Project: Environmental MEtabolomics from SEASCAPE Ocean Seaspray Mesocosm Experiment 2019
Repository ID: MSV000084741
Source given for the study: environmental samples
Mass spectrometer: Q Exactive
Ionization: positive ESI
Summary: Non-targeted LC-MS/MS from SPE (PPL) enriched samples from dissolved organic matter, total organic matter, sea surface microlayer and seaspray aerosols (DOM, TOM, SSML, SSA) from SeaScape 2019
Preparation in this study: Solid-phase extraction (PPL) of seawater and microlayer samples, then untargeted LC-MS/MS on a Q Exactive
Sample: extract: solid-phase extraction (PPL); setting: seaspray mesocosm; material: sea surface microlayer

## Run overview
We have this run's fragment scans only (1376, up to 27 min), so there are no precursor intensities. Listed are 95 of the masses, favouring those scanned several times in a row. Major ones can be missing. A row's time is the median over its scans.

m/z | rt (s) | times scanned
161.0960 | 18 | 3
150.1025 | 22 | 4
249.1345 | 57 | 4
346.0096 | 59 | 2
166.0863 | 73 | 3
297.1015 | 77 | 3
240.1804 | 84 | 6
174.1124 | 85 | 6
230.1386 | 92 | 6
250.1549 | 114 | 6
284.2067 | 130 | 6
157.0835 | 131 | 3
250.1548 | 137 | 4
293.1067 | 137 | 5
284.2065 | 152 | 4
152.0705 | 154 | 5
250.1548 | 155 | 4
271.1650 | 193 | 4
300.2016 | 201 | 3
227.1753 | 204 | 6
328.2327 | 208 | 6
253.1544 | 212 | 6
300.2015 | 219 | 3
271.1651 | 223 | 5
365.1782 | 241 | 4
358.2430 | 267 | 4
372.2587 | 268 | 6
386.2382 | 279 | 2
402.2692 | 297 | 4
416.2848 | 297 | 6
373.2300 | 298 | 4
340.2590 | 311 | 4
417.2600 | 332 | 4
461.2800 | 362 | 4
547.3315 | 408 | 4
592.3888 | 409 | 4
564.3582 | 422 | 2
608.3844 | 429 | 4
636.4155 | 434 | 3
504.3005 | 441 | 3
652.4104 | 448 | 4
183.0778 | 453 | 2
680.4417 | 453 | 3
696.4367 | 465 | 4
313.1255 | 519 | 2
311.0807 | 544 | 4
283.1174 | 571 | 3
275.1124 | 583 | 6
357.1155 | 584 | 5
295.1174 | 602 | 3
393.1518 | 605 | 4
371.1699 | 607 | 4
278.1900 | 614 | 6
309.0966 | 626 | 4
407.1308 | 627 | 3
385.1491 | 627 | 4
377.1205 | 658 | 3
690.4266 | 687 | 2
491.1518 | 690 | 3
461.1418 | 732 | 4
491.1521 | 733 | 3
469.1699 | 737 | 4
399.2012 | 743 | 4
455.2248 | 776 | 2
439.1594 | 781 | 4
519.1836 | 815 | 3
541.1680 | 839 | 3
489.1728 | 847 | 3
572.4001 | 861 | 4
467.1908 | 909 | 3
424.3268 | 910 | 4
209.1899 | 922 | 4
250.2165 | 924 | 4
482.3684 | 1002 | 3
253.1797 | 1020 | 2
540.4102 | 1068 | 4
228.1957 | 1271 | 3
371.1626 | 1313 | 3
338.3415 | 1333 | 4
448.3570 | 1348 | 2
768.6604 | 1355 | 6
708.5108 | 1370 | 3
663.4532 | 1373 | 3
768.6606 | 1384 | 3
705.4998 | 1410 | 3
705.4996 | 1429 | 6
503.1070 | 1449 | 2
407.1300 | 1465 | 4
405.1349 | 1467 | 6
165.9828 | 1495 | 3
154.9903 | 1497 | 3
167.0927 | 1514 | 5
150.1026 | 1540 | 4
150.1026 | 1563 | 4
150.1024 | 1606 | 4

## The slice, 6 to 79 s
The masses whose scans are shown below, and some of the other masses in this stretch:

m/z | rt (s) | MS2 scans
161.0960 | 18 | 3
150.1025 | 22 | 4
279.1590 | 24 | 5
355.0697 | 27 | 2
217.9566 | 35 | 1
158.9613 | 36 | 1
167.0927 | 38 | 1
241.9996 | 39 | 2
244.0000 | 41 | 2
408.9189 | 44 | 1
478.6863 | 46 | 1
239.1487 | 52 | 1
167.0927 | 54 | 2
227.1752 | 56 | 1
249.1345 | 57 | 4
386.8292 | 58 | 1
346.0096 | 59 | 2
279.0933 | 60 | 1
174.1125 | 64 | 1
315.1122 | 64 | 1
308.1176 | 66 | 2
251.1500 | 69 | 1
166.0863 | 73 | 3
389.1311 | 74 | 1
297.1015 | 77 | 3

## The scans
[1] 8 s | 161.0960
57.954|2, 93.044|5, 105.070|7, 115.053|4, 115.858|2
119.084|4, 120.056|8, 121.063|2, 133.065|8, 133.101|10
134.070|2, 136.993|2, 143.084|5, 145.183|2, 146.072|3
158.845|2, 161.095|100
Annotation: Composition C11H13O+; not identified further. A better scan would help confirm this.
Peak formulas, by exact mass:
- 105.070 = C8H9+ (C3H4O lost)
- 115.053 = C9H7+ (C2H6O lost)
- 119.084 = C9H11+ (C2H2O lost)
- 120.056 = C8H8O+•
- 133.065 = C9H9O+ (C2H4 lost)
- 133.101 = C10H13+ (CO lost)
- 143.084 = C11H11+ (H2O lost)
- 146.072 = C10H10O+•
- 161.095 = C11H13O+ precursor

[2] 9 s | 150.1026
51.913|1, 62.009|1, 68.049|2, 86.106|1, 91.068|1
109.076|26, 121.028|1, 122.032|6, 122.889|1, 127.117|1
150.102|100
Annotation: Composition C8H12N3+; not identified further. A better scan would help confirm this.
Peak formulas, by exact mass:
- 68.049 = C4H6N+ (C4H6N2 lost)
- 109.076 = C6H9N2+ (C2H3N lost)
- 150.102 = C8H12N3+ precursor

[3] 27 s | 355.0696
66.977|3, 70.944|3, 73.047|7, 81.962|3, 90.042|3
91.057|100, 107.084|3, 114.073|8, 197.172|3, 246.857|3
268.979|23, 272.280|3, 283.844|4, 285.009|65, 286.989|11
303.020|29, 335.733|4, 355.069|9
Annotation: Likely siloxane background ion.

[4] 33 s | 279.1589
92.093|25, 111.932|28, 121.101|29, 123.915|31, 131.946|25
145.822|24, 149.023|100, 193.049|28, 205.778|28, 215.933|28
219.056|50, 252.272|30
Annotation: Ion C16H23O4+, likely [M+H]+ of C16H22O4; structure open.

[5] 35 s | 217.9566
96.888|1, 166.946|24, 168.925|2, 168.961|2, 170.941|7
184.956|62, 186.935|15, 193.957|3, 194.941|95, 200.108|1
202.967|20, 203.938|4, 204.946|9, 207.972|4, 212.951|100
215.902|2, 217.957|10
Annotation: Likely inorganic or metal-containing ion.

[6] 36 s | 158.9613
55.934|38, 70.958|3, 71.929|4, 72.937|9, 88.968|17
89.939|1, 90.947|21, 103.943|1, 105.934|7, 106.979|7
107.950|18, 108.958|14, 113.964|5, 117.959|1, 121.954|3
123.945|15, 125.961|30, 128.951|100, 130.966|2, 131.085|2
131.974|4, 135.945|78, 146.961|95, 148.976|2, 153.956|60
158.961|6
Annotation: Likely salt cluster ion.

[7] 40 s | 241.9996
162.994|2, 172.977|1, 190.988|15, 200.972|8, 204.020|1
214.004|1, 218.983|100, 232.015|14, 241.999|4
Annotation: Likely inorganic or metal-containing ion.

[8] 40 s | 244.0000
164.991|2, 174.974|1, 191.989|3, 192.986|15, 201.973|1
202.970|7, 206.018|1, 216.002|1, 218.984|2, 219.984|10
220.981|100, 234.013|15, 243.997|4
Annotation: Likely inorganic or metal-containing ion.

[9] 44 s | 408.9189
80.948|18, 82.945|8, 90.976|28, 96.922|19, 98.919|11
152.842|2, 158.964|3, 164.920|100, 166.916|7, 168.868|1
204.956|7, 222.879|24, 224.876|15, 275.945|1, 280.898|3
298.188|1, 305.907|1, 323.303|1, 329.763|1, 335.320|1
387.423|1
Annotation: Likely inorganic or metal-containing ion.

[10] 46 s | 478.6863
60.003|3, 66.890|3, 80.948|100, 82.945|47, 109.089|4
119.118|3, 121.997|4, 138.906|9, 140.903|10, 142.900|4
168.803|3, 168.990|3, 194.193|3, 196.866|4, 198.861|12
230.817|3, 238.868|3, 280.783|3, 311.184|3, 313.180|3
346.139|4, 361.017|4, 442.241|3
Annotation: Likely inorganic or metal-containing ion.

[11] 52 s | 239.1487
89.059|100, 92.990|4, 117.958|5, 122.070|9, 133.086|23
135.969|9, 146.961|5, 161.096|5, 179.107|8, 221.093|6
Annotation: Likely pentaethylene glycol, OCCOCCOCCOCCOCCO (C10H22O6, [M+H]+).
Ranked candidates for C10H22O6 [M+H]+:
- pentaethylene glycol, OCCOCCOCCOCCOCCO: 0.76
- none of these: 0.24
Peak formulas, by exact mass:
- 89.059 = C4H9O2+ (piece *CCOCCO)
- 133.086 = C6H13O3+ (piece *CCOCCOCCO)

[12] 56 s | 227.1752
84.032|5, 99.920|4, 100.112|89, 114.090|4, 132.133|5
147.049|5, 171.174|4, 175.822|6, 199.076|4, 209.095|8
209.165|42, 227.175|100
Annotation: Ion C12H23N2O2+, likely [M+H]+ of C12H22N2O2; structure open.
Ranked candidates for C12H22N2O2 [M+H]+:
- 1,8-diazacyclotetradecane-2,7-dione, O=C1CCCCC(=O)NCCCCCCN1: 0.44
- none of these: 0.56
Peak formulas, by exact mass:
- 100.112 = C6H14N+ (C6H9NO2 lost)
- 114.090 = C6H12NO+ (C6H11NO lost)
- 171.174 = C11H23O+ (CN2O lost)
- 209.165 = C12H21N2O+ (H2O lost)
- 227.175 = C12H23N2O2+ precursor

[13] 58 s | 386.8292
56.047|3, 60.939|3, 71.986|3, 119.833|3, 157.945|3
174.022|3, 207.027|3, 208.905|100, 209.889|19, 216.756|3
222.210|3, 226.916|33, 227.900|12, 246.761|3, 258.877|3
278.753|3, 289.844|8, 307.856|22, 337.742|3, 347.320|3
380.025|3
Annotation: Likely inorganic or metal-containing ion.

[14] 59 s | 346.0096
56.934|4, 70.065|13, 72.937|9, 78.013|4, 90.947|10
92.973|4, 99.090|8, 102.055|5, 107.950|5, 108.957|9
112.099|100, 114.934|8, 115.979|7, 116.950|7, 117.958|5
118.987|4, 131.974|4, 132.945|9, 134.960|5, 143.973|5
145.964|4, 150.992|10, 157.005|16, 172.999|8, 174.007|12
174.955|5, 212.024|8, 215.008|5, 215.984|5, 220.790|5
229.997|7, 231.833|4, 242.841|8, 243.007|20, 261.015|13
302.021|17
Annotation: Likely iron adduct ion: FeC10H14N2O8+.

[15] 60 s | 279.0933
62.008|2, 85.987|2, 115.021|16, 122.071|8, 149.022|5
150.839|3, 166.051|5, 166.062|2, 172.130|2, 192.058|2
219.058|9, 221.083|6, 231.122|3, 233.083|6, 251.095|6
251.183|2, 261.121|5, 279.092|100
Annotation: Best ion formula, uncertain: C18H16OP+. A better scan would help confirm this.

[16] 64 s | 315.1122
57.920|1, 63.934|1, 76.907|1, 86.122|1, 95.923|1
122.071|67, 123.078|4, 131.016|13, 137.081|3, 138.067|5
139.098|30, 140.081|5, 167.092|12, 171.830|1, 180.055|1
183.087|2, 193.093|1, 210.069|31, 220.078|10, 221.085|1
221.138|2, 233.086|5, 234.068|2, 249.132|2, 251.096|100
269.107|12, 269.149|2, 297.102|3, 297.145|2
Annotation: Best ion formula, uncertain: C12H19N4O4S+.
Ranked candidates for C12H18N4O4S [M+H]+:
- CC(=C(CCO)S(=O)O)N(C=O)Cc1cnc(C)nc1N: 0.12
- none of these: 0.88
Peak formulas, by exact mass:
- 122.071 = C6H8N3+ (C6H11NO4S lost)
- 131.016 = C5H7O2S+ (C7H12N4O2 lost)
- 138.067 = C6H8N3O+ (C6H11NO3S lost)
- 139.098 = C6H11N4+ (C6H8O4S lost)
- 140.081 = C6H10N3O+ (C6H9NO3S lost)
- 167.092 = C7H11N4O+ (C5H8O3S lost)
- 210.069 = C9H12N3OS+ (C3H7NO3 lost)
- 233.086 = C11H13N4S+
- 251.096 = C11H15N4OS+ (CH2O2 + H2O lost)

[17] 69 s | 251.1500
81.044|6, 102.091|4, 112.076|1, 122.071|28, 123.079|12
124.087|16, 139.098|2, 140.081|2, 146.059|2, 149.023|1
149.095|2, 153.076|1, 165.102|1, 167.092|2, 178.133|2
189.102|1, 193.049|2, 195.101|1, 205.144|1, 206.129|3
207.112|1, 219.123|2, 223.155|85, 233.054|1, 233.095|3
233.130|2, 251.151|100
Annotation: Ion C12H19N4O2+, likely [M+H]+ of C12H18N4O2; structure open. Likely class: Diazines.
Ranked candidates for C12H18N4O2 [M+H]+:
- CC(=CCCO)N(C=O)Cc1cnc(C)nc1N: 0.30
- CCC(=O)C(C)N(C=O)Cc1cnc(C)nc1N (in silico): 0.06
- none of these: 0.64
Peak formulas, by exact mass:
- 81.044 = C4H5N2+ (C8H14N2O2 lost)
- 102.091 = C5H12NO+ (C7H7N3O lost)
- 122.071 = C6H8N3+ (C6H11NO2 lost)
- 123.079 = C6H9N3+•
- 124.087 = C6H10N3+ (C6H9NO2 lost)
- 223.155 = C11H19N4O+ (CO lost)
- 251.151 = C12H19N4O2+ precursor

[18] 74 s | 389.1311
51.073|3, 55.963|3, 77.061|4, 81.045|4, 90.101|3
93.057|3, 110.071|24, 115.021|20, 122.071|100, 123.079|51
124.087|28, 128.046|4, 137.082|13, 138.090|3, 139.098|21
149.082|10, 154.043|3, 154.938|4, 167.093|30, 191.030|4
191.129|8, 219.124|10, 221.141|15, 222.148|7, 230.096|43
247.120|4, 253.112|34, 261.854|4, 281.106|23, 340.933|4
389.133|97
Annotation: Composition C17H22N2NaO7+; not identified further. Another ion of the same compound would help confirm this.

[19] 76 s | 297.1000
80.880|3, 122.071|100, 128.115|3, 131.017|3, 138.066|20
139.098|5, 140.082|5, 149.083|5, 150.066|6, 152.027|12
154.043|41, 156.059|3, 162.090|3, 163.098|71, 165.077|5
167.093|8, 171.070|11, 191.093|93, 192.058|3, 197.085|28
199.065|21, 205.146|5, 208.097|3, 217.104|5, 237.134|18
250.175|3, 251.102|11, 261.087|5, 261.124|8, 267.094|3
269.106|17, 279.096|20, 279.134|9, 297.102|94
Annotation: Best ion formula, uncertain: C12H17N4O3S+.
Peak formulas, by exact mass:
- 122.071 = C6H8N3+ (C6H9NO3S lost)
- 138.066 = C6H8N3O+ (C6H9NO2S lost)
- 139.098 = C6H11N4+ (C6H6O3S lost)
- 140.082 = C6H10N3O+ (C6H7NO2S lost)
- 149.083 = C7H9N4+ (C5H8O3S lost)
- 150.066 = C7H8N3O+ (C5H9NO2S lost)
- 152.027 = C6H6N3S+ (C6H11NO3 lost)
- 154.043 = C6H8N3S+ (C6H9NO3 lost)
- 163.098 = C8H11N4+ (C4H6O3S lost)
- 165.077 = C7H9N4O+ (C5H8O2S lost)
- 167.093 = C7H11N4O+ (C5H6O2S lost)
- 171.070 = C6H11N4S+ (C6H6O3 lost)
- 191.093 = C9H11N4O+ (C3H6O2S lost)
- 197.085 = C8H13N4S+ (C4H4O3 lost)
- 199.065 = C7H11N4OS+ (C5H6O2 lost)
- 237.134 = C11H17N4O2+ (COS lost)
- 269.106 = C11H17N4O2S+ (CO lost)
- 297.102 = C12H17N4O3S+ precursor

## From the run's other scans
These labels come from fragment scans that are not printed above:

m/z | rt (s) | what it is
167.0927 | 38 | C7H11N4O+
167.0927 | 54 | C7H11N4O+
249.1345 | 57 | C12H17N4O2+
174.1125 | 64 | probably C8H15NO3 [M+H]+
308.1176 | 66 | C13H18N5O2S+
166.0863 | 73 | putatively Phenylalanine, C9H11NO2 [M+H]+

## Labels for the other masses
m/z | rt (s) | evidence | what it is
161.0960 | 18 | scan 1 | probably C11H13O+
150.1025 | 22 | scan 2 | probably C8H12N3+
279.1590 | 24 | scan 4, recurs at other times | probably C16H22O4 [M+H]+ (perhaps background, or a peak's tail)
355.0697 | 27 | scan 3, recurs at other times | probably a siloxane background ion (perhaps background, or a peak's tail)
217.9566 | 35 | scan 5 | probably an inorganic or metal-containing ion
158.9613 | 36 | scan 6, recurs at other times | probably a salt cluster ion (perhaps background, or a peak's tail)
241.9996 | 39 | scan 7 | probably an inorganic or metal-containing ion
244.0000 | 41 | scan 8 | probably an inorganic or metal-containing ion
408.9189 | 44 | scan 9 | probably an inorganic or metal-containing ion
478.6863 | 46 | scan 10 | probably an inorganic or metal-containing ion
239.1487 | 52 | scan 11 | likely pentaethylene glycol, C10H22O6 [M+H]+, usually a lab contaminant
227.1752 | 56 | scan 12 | probably C12H22N2O2 [M+H]+
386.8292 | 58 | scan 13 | probably an inorganic or metal-containing ion
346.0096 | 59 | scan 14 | probably an iron adduct ion
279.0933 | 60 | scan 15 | tentatively C18H16OP+
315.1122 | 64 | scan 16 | tentatively C12H19N4O4S+
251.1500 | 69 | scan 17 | probably C12H18N4O2 [M+H]+
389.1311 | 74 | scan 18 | probably C17H22N2NaO7+
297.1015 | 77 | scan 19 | tentatively C12H17N4O3S+